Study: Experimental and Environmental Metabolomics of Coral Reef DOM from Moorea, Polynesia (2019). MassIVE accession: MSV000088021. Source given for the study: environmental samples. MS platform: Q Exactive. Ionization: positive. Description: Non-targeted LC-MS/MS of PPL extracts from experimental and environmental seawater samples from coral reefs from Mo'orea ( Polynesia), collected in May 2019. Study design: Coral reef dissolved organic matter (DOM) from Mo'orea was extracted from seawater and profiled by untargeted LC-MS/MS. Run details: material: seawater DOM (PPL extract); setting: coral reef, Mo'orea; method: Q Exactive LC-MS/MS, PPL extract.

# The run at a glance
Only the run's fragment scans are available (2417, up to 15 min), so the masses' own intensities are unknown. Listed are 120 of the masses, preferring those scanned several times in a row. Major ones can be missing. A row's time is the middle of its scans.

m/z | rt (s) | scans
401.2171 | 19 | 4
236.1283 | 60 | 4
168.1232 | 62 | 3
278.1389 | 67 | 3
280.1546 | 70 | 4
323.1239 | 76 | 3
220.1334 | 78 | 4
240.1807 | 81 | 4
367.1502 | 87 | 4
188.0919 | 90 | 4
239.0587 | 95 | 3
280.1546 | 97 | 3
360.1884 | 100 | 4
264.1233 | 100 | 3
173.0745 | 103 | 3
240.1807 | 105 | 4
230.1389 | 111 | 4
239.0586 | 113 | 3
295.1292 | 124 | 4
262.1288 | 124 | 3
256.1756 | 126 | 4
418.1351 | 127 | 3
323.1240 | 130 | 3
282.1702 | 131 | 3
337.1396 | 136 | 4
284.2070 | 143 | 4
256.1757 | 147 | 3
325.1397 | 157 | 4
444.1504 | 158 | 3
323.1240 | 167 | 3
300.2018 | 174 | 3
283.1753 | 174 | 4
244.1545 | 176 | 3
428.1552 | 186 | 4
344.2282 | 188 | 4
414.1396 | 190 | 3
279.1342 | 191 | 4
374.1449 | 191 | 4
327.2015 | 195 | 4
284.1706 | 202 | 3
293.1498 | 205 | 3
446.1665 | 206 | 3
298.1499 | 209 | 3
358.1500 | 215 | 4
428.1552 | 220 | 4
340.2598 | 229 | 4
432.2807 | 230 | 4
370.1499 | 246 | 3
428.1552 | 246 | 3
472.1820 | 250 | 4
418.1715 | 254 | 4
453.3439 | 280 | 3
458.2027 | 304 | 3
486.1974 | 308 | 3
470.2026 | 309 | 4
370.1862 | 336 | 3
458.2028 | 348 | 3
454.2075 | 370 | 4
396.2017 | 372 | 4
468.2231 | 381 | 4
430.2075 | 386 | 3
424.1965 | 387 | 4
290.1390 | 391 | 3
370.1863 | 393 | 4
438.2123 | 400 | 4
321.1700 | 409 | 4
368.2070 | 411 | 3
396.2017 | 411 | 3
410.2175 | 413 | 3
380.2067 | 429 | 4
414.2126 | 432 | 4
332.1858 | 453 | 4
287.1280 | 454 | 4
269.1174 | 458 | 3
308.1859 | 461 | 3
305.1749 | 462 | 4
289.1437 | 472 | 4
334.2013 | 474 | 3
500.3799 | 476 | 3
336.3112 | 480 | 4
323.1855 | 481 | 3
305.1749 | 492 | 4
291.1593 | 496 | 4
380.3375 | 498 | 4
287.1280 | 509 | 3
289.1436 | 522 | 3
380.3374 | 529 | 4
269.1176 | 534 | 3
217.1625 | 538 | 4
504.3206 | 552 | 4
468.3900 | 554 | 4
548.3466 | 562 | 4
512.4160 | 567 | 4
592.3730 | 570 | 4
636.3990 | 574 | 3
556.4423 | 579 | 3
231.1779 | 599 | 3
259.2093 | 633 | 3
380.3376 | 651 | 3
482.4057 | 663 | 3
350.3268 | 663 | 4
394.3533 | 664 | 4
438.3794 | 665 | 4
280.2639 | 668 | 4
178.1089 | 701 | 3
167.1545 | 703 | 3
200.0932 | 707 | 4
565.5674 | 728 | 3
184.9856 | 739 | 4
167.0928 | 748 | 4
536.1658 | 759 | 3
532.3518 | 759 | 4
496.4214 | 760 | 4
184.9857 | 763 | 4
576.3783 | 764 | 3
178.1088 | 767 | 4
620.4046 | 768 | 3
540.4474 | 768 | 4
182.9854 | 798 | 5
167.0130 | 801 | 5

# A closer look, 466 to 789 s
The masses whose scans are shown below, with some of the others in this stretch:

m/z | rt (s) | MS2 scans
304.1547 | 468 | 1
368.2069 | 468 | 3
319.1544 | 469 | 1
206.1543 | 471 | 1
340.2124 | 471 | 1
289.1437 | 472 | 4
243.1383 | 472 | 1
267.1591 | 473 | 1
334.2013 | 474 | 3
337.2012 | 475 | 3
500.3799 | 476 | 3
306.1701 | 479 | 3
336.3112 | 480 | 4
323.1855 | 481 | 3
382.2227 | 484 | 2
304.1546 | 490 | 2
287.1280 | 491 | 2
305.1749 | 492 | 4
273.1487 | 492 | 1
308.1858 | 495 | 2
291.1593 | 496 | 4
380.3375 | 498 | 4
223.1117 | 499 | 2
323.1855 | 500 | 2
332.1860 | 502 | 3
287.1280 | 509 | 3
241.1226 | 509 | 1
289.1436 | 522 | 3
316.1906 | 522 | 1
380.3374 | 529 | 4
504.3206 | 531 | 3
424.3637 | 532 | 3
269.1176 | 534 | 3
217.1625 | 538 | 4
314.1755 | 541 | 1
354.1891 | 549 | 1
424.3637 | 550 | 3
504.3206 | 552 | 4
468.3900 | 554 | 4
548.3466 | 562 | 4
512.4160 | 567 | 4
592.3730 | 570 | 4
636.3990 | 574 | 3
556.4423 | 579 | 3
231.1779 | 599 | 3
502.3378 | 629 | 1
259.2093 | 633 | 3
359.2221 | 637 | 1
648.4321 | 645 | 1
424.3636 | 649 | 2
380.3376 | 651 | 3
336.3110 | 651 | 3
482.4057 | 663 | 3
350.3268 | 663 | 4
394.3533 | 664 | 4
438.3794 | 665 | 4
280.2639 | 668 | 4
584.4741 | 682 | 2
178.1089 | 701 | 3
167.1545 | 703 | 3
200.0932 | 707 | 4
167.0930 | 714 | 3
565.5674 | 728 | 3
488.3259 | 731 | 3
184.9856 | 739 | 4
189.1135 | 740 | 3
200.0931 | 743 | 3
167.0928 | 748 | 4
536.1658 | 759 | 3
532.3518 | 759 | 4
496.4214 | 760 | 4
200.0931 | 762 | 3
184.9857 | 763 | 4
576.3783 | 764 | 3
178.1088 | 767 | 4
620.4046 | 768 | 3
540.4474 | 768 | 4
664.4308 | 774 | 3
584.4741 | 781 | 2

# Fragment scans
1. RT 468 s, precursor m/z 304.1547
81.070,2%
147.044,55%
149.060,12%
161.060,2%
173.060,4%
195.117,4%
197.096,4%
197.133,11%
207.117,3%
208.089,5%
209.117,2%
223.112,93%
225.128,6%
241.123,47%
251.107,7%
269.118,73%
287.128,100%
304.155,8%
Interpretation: Ion C17H22NO4+, likely [M+NH4]+ of C17H18O4; structure open.
Fragment ions: 304.155: C17H22NO4+ (precursor); 287.128: C17H19O4+; 269.118: C17H17O3+; 251.107: C17H15O2+; 241.123: C16H17O2+; 225.128: C16H17O+; 223.112: C16H15O+; 197.133: C15H17+; 197.096: C14H13O+; 173.060: C11H9O2+; 149.060: C9H9O2+; 147.044: C9H7O2+

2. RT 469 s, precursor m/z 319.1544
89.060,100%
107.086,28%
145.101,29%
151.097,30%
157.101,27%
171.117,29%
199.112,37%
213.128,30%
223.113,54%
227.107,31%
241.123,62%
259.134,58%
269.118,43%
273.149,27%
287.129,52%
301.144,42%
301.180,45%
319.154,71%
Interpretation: Ion formula C18H23O5+; adduct and structure open.
Fragment ions: 319.154: C18H23O5+ (precursor); 301.144: C18H21O4+; 287.129: C17H19O4+; 273.149: C17H21O3+; 269.118: C17H17O3+; 259.134: C16H19O3+; 241.123: C16H17O2+; 227.107: C15H15O2+; 223.113: C16H15O+; 213.128: C15H17O+; 199.112: C14H15O+; 171.117: C13H15+; 157.101: C12H13+; 151.097: C6H15O4+; 145.101: C11H13+; 107.086: C8H11+

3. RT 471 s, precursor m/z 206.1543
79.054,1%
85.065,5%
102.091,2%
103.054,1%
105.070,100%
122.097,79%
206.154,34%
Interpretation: Ion C13H20NO+, likely [M+H]+ of C13H19NO; structure open. Likely class: Fatty Acyls.
Fragment ions: 206.154: C13H20NO+ (precursor); 122.097: C8H12N+; 105.070: C8H9+; 85.065: C5H9O+
Structure candidates for C13H19NO [M+H]+, most likely first: 0.19 N-(2-phenylethyl)pentanamide, CCCCC(=O)NCCc1ccccc1; 0.19 3-methyl-n-(2-phenylethyl)butanamide, CC(C)CC(=O)NCCc1ccccc1; 0.03 2-Methylbutyric acid 2-phenylethylamide, CCC(C)C(=O)NCCc1ccccc1; 0.59 not listed

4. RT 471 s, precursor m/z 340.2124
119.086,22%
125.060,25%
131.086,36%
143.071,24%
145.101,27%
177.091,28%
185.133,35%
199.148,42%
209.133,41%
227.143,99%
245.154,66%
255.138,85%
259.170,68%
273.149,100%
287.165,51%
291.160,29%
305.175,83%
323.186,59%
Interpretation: Ion C18H30NO5+, likely [M+NH4]+ of C18H26O5; structure open.
Fragment ions: 323.186: C18H27O5+; 305.175: C18H25O4+; 291.160: C17H23O4+; 287.165: C18H23O3+; 273.149: C17H21O3+; 259.170: C17H23O2+; 255.138: C17H19O2+; 245.154: C16H21O2+; 227.143: C16H19O+; 209.133: C16H17+; 199.148: C15H19+; 185.133: C14H17+; 177.091: C11H13O2+; 145.101: C11H13+; 143.071: C7H11O3+; 131.086: C10H11+; 125.060: C7H9O2+; 119.086: C9H11+

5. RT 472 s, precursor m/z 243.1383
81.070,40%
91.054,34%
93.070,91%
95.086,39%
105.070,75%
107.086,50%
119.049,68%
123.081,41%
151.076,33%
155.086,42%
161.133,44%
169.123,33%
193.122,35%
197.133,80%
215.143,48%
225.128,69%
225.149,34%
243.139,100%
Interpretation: Ion formula C16H19O2+; adduct and structure open.
Fragment ions: 243.139: C16H19O2+ (precursor); 225.128: C16H17O+; 215.143: C15H19O+; 197.133: C15H17+; 193.122: C12H17O2+; 161.133: C12H17+; 155.086: C12H11+; 151.076: C9H11O2+; 123.081: C8H11O+; 119.049: C8H7O+; 107.086: C8H11+; 105.070: C8H9+; 95.086: C7H11+; 93.070: C7H9+; 91.054: C7H7+; 81.070: C6H9+

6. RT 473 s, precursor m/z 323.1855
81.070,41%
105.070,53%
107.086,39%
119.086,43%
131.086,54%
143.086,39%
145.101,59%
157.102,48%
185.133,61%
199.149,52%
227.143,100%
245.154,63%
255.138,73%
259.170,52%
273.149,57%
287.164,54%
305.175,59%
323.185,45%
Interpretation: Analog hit: Verrucarol | CC1=CC2OC3CC(O)C(C)(C2(CO)CC1)C31CO1 | [M+H]+ | delta +56.0262 | +C3H4O. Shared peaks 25, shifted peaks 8. Likely C18H26O5, observed as [M+H]+. The formula is firmer than the structure.
Fragment ions: 323.185: C18H27O5+ (precursor); 305.175: C18H25O4+; 287.164: C18H23O3+; 259.170: C17H23O2+; 245.154: C16H21O2+; 227.143: C16H19O+; 185.133: C14H17+; 157.102: C12H13+; 145.101: C11H13+; 143.086: C11H11+; 131.086: C10H11+; 119.086: C9H11+; 107.086: C8H11+; 105.070: C8H9+; 81.070: C6H9+

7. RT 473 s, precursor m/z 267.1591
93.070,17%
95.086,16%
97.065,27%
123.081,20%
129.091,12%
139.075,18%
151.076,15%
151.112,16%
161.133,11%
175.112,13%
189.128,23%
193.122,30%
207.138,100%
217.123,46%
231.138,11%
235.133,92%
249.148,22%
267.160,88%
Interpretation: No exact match. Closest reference: Methyl jasmonate, CCC=CCC1C(=O)CCC1CC(=O)OC ([M+H]+ 225.1485), shifted by +42.0106 (+C2H2O). (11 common, 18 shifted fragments) Likely C15H22O4, observed as [M+H]+. Treat the relationship as a lead only.
Fragment ions: 267.160: C15H23O4+ (precursor); 249.148: C15H21O3+; 235.133: C14H19O3+; 231.138: C15H19O2+; 217.123: C14H17O2+; 207.138: C13H19O2+; 193.122: C12H17O2+; 189.128: C13H17O+; 175.112: C12H15O+; 161.133: C12H17+; 151.112: C10H15O+; 151.076: C9H11O2+; 139.075: C8H11O2+; 123.081: C8H11O+; 97.065: C6H9O+; 95.086: C7H11+; 93.070: C7H9+

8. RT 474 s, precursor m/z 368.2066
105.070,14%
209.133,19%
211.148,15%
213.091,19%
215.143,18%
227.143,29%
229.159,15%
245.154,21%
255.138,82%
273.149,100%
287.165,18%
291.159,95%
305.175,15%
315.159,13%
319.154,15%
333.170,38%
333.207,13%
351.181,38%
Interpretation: Ion C19H30NO6+, likely [M+NH4]+ of C19H26O6; structure open.
Fragment ions: 351.181: C19H27O6+; 333.170: C19H25O5+; 319.154: C18H23O5+; 315.159: C19H23O4+; 305.175: C18H25O4+; 291.159: C17H23O4+; 287.165: C18H23O3+; 273.149: C17H21O3+; 255.138: C17H19O2+; 245.154: C16H21O2+; 229.159: C16H21O+; 227.143: C16H19O+; 215.143: C15H19O+; 211.148: C16H19+; 209.133: C16H17+; 105.070: C8H9+

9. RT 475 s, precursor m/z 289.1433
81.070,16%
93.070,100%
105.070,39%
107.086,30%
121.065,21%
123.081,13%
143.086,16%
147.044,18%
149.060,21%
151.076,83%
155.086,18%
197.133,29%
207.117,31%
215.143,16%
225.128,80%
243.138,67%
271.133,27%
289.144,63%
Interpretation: Ion formula C17H21O4+; adduct and structure open.
Fragment ions: 289.144: C17H21O4+ (precursor); 271.133: C17H19O3+; 243.138: C16H19O2+; 225.128: C16H17O+; 215.143: C15H19O+; 207.117: C16H15+; 197.133: C15H17+; 155.086: C12H11+; 151.076: C9H11O2+; 149.060: C9H9O2+; 147.044: C9H7O2+; 143.086: C11H11+; 123.081: C8H11O+; 121.065: C8H9O+; 107.086: C8H11+; 105.070: C8H9+; 93.070: C7H9+; 81.070: C6H9+

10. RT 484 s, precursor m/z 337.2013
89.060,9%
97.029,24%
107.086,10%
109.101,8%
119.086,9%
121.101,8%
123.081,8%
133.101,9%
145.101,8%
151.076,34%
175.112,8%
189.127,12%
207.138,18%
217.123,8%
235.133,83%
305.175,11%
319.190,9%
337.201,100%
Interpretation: Ion formula C19H29O5+; adduct and structure open.
Fragment ions: 337.201: C19H29O5+ (precursor); 319.190: C19H27O4+; 305.175: C18H25O4+; 235.133: C14H19O3+; 217.123: C14H17O2+; 207.138: C13H19O2+; 189.127: C13H17O+; 175.112: C12H15O+; 151.076: C9H11O2+; 145.101: C11H13+; 133.101: C10H13+; 123.081: C8H11O+; 121.101: C9H13+; 119.086: C9H11+; 109.101: C8H13+; 107.086: C8H11+; 97.029: C5H5O2+

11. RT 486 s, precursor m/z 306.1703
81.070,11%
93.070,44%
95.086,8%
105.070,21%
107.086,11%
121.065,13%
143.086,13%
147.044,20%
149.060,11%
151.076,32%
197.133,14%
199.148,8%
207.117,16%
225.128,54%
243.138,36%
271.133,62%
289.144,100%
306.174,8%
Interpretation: Ion C17H24NO4+, likely [M+NH4]+ of C17H20O4; structure open.
Fragment ions: 289.144: C17H21O4+; 271.133: C17H19O3+; 243.138: C16H19O2+; 225.128: C16H17O+; 207.117: C16H15+; 199.148: C15H19+; 197.133: C15H17+; 151.076: C9H11O2+; 149.060: C9H9O2+; 147.044: C9H7O2+; 143.086: C11H11+; 121.065: C8H9O+; 107.086: C8H11+; 105.070: C8H9+; 95.086: C7H11+; 93.070: C7H9+; 81.070: C6H9+

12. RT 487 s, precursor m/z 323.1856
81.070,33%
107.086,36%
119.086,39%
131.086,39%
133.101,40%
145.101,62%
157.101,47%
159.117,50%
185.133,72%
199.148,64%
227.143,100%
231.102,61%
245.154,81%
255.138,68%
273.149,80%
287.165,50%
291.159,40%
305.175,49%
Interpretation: Ion formula C18H27O5+; adduct and structure open.
Fragment ions: 305.175: C18H25O4+; 291.159: C17H23O4+; 287.165: C18H23O3+; 273.149: C17H21O3+; 255.138: C17H19O2+; 245.154: C16H21O2+; 227.143: C16H19O+; 199.148: C15H19+; 185.133: C14H17+; 159.117: C12H15+; 157.101: C12H13+; 145.101: C11H13+; 133.101: C10H13+; 131.086: C10H11+; 119.086: C9H11+; 107.086: C8H11+; 81.070: C6H9+

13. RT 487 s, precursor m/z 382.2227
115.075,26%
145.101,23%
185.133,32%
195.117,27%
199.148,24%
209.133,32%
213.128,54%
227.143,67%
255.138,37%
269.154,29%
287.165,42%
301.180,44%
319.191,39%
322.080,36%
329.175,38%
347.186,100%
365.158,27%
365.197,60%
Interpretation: Ion C20H32NO6+, likely [M+NH4]+ of C20H28O6; structure open.
Fragment ions: 365.197: C20H29O6+; 347.186: C20H27O5+; 329.175: C20H25O4+; 319.191: C19H27O4+; 301.180: C19H25O3+; 287.165: C18H23O3+; 269.154: C18H21O2+; 255.138: C17H19O2+; 209.133: C16H17+; 199.148: C15H19+; 195.117: C15H15+; 185.133: C14H17+; 145.101: C11H13+; 115.075: C6H11O2+

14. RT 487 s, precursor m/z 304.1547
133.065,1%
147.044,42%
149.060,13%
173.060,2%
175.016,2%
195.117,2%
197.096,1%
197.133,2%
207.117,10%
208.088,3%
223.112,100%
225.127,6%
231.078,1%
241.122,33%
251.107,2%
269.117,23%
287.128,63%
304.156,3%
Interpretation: Ion C17H22NO4+, likely [M+NH4]+ of C17H18O4; structure open.
Fragment ions: 304.156: C17H22NO4+ (precursor); 287.128: C17H19O4+; 269.117: C17H17O3+; 241.122: C16H17O2+; 225.127: C16H17O+; 223.112: C16H15O+; 207.117: C16H15+; 149.060: C9H9O2+; 147.044: C9H7O2+

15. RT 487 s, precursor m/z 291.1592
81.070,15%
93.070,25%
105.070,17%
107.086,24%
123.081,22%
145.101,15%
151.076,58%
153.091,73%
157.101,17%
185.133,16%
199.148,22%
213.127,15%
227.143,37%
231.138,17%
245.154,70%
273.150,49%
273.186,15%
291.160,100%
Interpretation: Ion formula C17H23O4+; adduct and structure open.
Fragment ions: 291.160: C17H23O4+ (precursor); 273.150: C17H21O3+; 245.154: C16H21O2+; 231.138: C15H19O2+; 227.143: C16H19O+; 213.127: C15H17O+; 199.148: C15H19+; 185.133: C14H17+; 157.101: C12H13+; 153.091: C9H13O2+; 151.076: C9H11O2+; 145.101: C11H13+; 123.081: C8H11O+; 107.086: C8H11+; 105.070: C8H9+; 93.070: C7H9+; 81.070: C6H9+

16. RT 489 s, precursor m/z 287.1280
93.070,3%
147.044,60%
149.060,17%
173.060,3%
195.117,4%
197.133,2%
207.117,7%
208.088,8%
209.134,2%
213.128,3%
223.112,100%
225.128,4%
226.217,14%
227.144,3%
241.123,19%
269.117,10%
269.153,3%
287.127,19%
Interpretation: Ion formula C17H19O4+; adduct and structure open.
Fragment ions: 287.127: C17H19O4+ (precursor); 269.117: C17H17O3+; 241.123: C16H17O2+; 225.128: C16H17O+; 223.112: C16H15O+; 207.117: C16H15+; 195.117: C15H15+; 149.060: C9H9O2+; 147.044: C9H7O2+

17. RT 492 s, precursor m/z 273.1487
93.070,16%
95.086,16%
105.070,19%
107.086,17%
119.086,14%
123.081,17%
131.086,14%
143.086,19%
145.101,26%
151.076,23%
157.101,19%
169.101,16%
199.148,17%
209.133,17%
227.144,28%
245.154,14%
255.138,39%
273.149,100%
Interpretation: Ion formula C17H21O3+; adduct and structure open.
Fragment ions: 273.149: C17H21O3+ (precursor); 255.138: C17H19O2+; 245.154: C16H21O2+; 227.144: C16H19O+; 209.133: C16H17+; 199.148: C15H19+; 169.101: C13H13+; 157.101: C12H13+; 151.076: C9H11O2+; 145.101: C11H13+; 143.086: C11H11+; 131.086: C10H11+; 123.081: C8H11O+; 119.086: C9H11+; 107.086: C8H11+; 105.070: C8H9+; 95.086: C7H11+; 93.070: C7H9+

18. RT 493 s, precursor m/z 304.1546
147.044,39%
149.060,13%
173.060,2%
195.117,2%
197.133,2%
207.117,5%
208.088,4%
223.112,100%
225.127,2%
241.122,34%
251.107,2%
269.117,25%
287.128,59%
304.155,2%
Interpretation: Ion formula C17H22NO4+; adduct and structure open.
Fragment ions: 304.155: C17H22NO4+ (precursor); 287.128: C17H19O4+; 269.117: C17H17O3+; 241.122: C16H17O2+; 223.112: C16H15O+; 207.117: C16H15+; 149.060: C9H9O2+; 147.044: C9H7O2+

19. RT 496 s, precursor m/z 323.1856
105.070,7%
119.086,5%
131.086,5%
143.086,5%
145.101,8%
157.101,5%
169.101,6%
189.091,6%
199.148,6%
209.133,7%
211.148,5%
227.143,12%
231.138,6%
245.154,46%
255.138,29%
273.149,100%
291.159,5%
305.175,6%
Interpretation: Ion C18H27O5+, likely [M+H]+ of C18H26O5; structure open.
Fragment ions: 305.175: C18H25O4+; 291.159: C17H23O4+; 273.149: C17H21O3+; 255.138: C17H19O2+; 245.154: C16H21O2+; 231.138: C15H19O2+; 227.143: C16H19O+; 211.148: C16H19+; 209.133: C16H17+; 199.148: C15H19+; 189.091: C12H13O2+; 169.101: C13H13+; 157.101: C12H13+; 145.101: C11H13+; 143.086: C11H11+; 131.086: C10H11+; 119.086: C9H11+; 105.070: C8H9+

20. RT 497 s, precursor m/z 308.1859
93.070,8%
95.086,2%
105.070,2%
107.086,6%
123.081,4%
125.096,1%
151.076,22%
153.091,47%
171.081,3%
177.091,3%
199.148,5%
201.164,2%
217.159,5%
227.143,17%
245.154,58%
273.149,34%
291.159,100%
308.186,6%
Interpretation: Ion C17H26NO4+, likely [M+NH4]+ of C17H22O4; structure open.
Fragment ions: 308.186: C17H26NO4+ (precursor); 291.159: C17H23O4+; 273.149: C17H21O3+; 245.154: C16H21O2+; 227.143: C16H19O+; 217.159: C15H21O+; 199.148: C15H19+; 153.091: C9H13O2+; 151.076: C9H11O2+; 107.086: C8H11+; 93.070: C7H9+

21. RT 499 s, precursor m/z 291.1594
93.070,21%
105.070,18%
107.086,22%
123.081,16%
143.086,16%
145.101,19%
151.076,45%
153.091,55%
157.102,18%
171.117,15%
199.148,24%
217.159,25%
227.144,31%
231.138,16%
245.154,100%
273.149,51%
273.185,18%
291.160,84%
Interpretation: Comes out with scan 20, and together they fit one molecule, C17H22O4, as [M+NH4]+ there and [M+H]+ here. That would make the ion C17H23O4+.
Fragment ions: 291.160: C17H23O4+ (precursor); 273.149: C17H21O3+; 245.154: C16H21O2+; 231.138: C15H19O2+; 227.144: C16H19O+; 217.159: C15H21O+; 199.148: C15H19+; 171.117: C13H15+; 157.102: C12H13+; 151.076: C9H11O2+; 145.101: C11H13+; 143.086: C11H11+; 123.081: C8H11O+; 107.086: C8H11+; 105.070: C8H9+; 93.070: C7H9+

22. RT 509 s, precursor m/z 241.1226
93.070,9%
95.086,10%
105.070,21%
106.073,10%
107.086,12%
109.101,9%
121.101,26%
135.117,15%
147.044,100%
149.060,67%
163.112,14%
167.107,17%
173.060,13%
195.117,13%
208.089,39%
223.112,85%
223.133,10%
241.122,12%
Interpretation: Ion formula C16H17O2+; adduct and structure open.
Fragment ions: 241.122: C16H17O2+ (precursor); 223.112: C16H15O+; 208.089: C15H12O+•; 195.117: C15H15+; 173.060: C11H9O2+; 149.060: C9H9O2+; 147.044: C9H7O2+; 121.101: C9H13+; 109.101: C8H13+; 107.086: C8H11+; 105.070: C8H9+; 95.086: C7H11+; 93.070: C7H9+

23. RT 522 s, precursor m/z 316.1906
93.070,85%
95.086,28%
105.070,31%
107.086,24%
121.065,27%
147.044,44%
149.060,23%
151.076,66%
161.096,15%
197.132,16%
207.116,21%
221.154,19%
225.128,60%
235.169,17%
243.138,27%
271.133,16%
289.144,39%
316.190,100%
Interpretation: Ion formula C19H26NO3+; adduct and structure open.
Fragment ions: 316.190: C19H26NO3+ (precursor); 271.133: C17H19O3+; 243.138: C16H19O2+; 235.169: C15H23O2+; 225.128: C16H17O+; 221.154: C14H21O2+; 207.116: C16H15+; 161.096: C11H13O+; 151.076: C9H11O2+; 149.060: C9H9O2+; 147.044: C9H7O2+; 121.065: C8H9O+; 107.086: C8H11+; 105.070: C8H9+; 95.086: C7H11+; 93.070: C7H9+

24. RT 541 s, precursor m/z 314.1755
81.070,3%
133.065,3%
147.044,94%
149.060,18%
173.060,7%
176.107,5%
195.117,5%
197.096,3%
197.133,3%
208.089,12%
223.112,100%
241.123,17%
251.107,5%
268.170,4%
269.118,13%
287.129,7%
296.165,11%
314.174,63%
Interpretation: Ion formula C19H24NO3+; adduct and structure open.
Fragment ions: 314.174: C19H24NO3+ (precursor); 296.165: C19H22NO2+; 269.118: C17H17O3+; 268.170: C18H22NO+; 251.107: C17H15O2+; 241.123: C16H17O2+; 223.112: C16H15O+; 208.089: C15H12O+•; 195.117: C15H15+; 176.107: C11H14NO+; 173.060: C11H9O2+; 149.060: C9H9O2+; 147.044: C9H7O2+

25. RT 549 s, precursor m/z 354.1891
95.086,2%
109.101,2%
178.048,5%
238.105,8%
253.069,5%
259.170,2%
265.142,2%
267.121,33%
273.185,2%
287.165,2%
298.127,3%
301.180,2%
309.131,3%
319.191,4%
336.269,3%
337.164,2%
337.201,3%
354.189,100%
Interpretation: Ion C16H29NNaO6+, likely [M+Na]+ of C16H29NO6; structure open.
Fragment ions: 354.189: C16H29NNaO6+ (precursor); 309.131: C14H22NaO6+; 298.127: C12H21NNaO6+; 267.121: C12H20NaO5+; 265.142: C13H22NaO4+; 253.069: C10H14NaO6+; 238.105: C10H17NNaO4+; 178.048: C7H9NNaO3+; 109.101: C8H13+; 95.086: C7H11+

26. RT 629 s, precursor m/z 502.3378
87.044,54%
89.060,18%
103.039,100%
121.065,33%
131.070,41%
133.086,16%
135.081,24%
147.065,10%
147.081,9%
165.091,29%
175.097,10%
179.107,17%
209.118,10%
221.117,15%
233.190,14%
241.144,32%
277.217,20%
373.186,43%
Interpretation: Ion formula C26H48NO8+; adduct and structure open.
Fragment ions: 373.186: C18H29O8+; 277.217: C18H29O2+; 241.144: C13H21O4+; 233.190: C16H25O+; 221.117: C13H17O3+; 209.118: C12H17O3+; 179.107: C11H15O2+; 175.097: C8H15O4+; 165.091: C10H13O2+; 147.081: C10H11O+; 147.065: C6H11O4+; 135.081: C9H11O+; 133.086: C6H13O3+; 131.070: C6H11O3+; 121.065: C8H9O+; 103.039: C4H7O3+; 89.060: C4H9O2+; 87.044: C4H7O2+

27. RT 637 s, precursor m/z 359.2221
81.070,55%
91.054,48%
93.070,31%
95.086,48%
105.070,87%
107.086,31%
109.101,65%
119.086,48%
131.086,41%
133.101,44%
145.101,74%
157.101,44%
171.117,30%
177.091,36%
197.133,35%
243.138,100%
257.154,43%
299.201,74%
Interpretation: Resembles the [M+H-H2O]+ spectrum of FA 20:5;O (m/z 301.2162); the precursor differs by +C2H2O2. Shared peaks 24, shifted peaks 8. That gives C22H31O4+. The link is tentative.
Fragment ions: 299.201: C20H27O2+; 257.154: C17H21O2+; 243.138: C16H19O2+; 197.133: C15H17+; 177.091: C11H13O2+; 171.117: C13H15+; 157.101: C12H13+; 145.101: C11H13+; 133.101: C10H13+; 131.086: C10H11+; 119.086: C9H11+; 109.101: C8H13+; 107.086: C8H11+; 105.070: C8H9+; 95.086: C7H11+; 93.070: C7H9+; 91.054: C7H7+; 81.070: C6H9+

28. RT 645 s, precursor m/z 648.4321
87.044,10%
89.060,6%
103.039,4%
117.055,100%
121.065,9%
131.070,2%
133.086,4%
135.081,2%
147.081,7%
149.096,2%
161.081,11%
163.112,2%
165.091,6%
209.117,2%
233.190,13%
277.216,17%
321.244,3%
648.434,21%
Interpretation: Ion C33H62NO11+, likely [M+NH4]+ of C33H58O11; structure open. Likely class: Benzene and substituted derivatives.
Fragment ions: 648.434: C33H62NO11+ (precursor); 277.216: C18H29O2+; 233.190: C16H25O+; 165.091: C10H13O2+; 161.081: C7H13O4+; 147.081: C10H11O+; 133.086: C6H13O3+; 121.065: C8H9O+; 117.055: C5H9O3+; 103.039: C4H7O3+; 89.060: C4H9O2+; 87.044: C4H7O2+
Structure candidates for C33H58O11 [M+NH4]+, most likely first: 0.19 COC(=O)COCCOCCOCCOCCOCCOCCOCCOCCOc1ccc(C(C)(C)CC(C)(C)C)cc1 (in silico); 0.04 CCCCCCCCc1ccc(OCCOCCOCCOCCOCCOCCOCCOCCOCC(=O)OC)cc1; 0.77 not listed

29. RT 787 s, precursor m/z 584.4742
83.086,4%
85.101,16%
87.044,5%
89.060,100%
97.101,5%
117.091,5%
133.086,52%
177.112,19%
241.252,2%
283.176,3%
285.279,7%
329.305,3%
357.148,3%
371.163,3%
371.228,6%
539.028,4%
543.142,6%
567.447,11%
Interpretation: [M+NH4]+ of C30H62O9; a weak lead is CCCCCCCCCCCCCCOCCOCCOCCOCCOCCOCCOCCOCCO or something close to it. Likely class: Organooxygen compounds.
Fragment ions: 567.447: C30H63O9+; 371.228: C16H35O9+; 285.279: C18H37O2+; 177.112: C8H17O4+; 133.086: C6H13O3+; 117.091: C6H13O2+; 97.101: C7H13+; 89.060: C4H9O2+; 87.044: C4H7O2+; 85.101: C6H13+; 83.086: C6H11+
Structure candidates for C30H62O9 [M+NH4]+, most likely first: 0.38 CCCCCCCCCCCCCCOCCOCCOCCOCCOCCOCCOCCOCCO; 0.62 not listed

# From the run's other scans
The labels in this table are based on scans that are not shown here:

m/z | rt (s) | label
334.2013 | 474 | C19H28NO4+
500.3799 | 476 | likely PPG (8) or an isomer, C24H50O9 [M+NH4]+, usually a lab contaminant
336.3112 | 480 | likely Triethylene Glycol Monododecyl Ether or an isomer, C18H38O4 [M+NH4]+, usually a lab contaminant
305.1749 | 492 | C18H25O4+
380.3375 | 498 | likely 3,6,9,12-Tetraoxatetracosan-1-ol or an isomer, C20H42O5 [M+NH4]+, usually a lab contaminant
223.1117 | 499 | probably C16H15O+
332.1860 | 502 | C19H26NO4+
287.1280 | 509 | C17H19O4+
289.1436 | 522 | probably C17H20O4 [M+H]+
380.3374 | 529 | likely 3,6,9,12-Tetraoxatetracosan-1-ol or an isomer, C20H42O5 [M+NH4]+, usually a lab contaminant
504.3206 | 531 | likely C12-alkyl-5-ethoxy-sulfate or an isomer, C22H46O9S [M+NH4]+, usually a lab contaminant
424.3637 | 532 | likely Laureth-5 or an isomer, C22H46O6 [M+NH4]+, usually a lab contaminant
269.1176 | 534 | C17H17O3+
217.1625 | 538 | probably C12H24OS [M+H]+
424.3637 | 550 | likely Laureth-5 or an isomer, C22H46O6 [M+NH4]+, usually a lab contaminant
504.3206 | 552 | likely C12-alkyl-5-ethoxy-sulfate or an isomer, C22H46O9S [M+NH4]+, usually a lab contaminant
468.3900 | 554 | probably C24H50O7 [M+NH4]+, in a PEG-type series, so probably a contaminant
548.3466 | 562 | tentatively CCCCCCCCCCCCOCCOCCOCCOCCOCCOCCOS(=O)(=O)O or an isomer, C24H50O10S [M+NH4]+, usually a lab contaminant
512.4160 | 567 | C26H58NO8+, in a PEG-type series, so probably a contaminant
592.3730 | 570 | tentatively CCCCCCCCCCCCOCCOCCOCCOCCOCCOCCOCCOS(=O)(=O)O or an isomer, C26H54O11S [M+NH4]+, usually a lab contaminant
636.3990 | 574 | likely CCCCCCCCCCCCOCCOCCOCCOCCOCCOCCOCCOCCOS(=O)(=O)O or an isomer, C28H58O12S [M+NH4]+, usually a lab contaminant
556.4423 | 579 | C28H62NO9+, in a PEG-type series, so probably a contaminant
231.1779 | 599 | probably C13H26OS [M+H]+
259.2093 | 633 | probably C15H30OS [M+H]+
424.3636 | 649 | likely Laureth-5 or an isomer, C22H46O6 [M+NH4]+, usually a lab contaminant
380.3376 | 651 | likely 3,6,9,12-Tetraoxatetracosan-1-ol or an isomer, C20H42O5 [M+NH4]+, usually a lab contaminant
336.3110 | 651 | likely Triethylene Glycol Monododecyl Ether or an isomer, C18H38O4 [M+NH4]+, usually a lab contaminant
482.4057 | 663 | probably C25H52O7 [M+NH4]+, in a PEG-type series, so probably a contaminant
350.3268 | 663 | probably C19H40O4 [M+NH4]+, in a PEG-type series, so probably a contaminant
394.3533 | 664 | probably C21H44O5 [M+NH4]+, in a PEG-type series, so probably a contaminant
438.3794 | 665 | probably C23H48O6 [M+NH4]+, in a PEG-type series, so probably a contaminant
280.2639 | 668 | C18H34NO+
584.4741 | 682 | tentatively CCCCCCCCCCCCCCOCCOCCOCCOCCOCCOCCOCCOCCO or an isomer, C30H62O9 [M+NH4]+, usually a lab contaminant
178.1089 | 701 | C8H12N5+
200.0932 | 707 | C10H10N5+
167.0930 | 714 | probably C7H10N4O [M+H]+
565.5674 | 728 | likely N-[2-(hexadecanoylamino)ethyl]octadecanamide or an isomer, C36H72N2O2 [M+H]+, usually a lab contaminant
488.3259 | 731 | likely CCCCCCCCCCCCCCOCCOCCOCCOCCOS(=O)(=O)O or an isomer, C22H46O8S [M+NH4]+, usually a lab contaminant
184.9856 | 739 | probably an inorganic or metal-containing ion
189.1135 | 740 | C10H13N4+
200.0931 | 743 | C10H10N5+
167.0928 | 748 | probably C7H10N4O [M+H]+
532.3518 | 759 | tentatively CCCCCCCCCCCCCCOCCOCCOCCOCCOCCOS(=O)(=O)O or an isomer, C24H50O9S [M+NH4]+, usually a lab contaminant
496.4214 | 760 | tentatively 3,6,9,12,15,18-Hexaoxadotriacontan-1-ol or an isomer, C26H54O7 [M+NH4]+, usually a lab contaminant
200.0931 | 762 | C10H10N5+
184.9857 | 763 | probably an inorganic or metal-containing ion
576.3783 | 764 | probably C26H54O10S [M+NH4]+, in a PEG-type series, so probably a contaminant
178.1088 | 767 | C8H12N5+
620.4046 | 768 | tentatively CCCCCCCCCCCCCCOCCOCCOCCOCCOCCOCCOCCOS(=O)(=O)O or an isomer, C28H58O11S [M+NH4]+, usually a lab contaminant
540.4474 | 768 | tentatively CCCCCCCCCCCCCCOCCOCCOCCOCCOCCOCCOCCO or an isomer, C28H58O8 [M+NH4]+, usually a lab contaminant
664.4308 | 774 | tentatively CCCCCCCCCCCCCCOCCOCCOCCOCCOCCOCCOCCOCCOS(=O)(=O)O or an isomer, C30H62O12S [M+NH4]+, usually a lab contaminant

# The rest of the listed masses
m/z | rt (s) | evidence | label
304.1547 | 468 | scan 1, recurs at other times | probably C17H18O4 [M+NH4]+ (perhaps background, or a peak's tail)
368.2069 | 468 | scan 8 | probably C19H26O6 [M+NH4]+
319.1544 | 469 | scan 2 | C18H23O5+
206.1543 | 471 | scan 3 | probably C13H19NO [M+H]+
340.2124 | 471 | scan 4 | probably C18H26O5 [M+NH4]+
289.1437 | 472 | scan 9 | C17H21O4+
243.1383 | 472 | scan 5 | C16H19O2+
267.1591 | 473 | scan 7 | probably C15H22O4 [M+H]+
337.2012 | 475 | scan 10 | C19H29O5+
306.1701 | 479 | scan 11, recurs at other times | probably C17H20O4 [M+NH4]+ (perhaps background, or a peak's tail)
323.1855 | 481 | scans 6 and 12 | probably C18H26O5 [M+H]+
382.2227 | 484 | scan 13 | probably C20H28O6 [M+NH4]+
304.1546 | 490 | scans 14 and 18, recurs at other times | probably C17H18O4 [M+NH4]+ (perhaps background, or a peak's tail)
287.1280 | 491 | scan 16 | C17H19O4+
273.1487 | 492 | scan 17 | C17H21O3+
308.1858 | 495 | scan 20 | probably C17H22O4 [M+NH4]+
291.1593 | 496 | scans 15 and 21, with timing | probably [M+H]+ of the molecule that gives 308.1858 (C17H22O4)
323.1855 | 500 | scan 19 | probably C18H26O5 [M+H]+
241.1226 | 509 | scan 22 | C16H17O2+
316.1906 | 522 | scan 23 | C19H26NO3+
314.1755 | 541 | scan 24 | C19H24NO3+
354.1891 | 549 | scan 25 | probably C16H29NO6 [M+Na]+
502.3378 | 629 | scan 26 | C26H48NO8+
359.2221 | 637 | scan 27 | C22H31O4+
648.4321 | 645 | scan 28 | probably C33H58O11 [M+NH4]+, in a PEG-type series, so probably a contaminant
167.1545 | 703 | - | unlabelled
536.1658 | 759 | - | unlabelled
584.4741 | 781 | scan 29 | tentatively CCCCCCCCCCCCCCOCCOCCOCCOCCOCCOCCOCCOCCO or an isomer, C30H62O9 [M+NH4]+, usually a lab contaminant

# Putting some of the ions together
- At 495 s, 2 masses probably come from one molecule, C17H22O4: 308.1858 [M+NH4]+ and 291.1593 [M+H]+.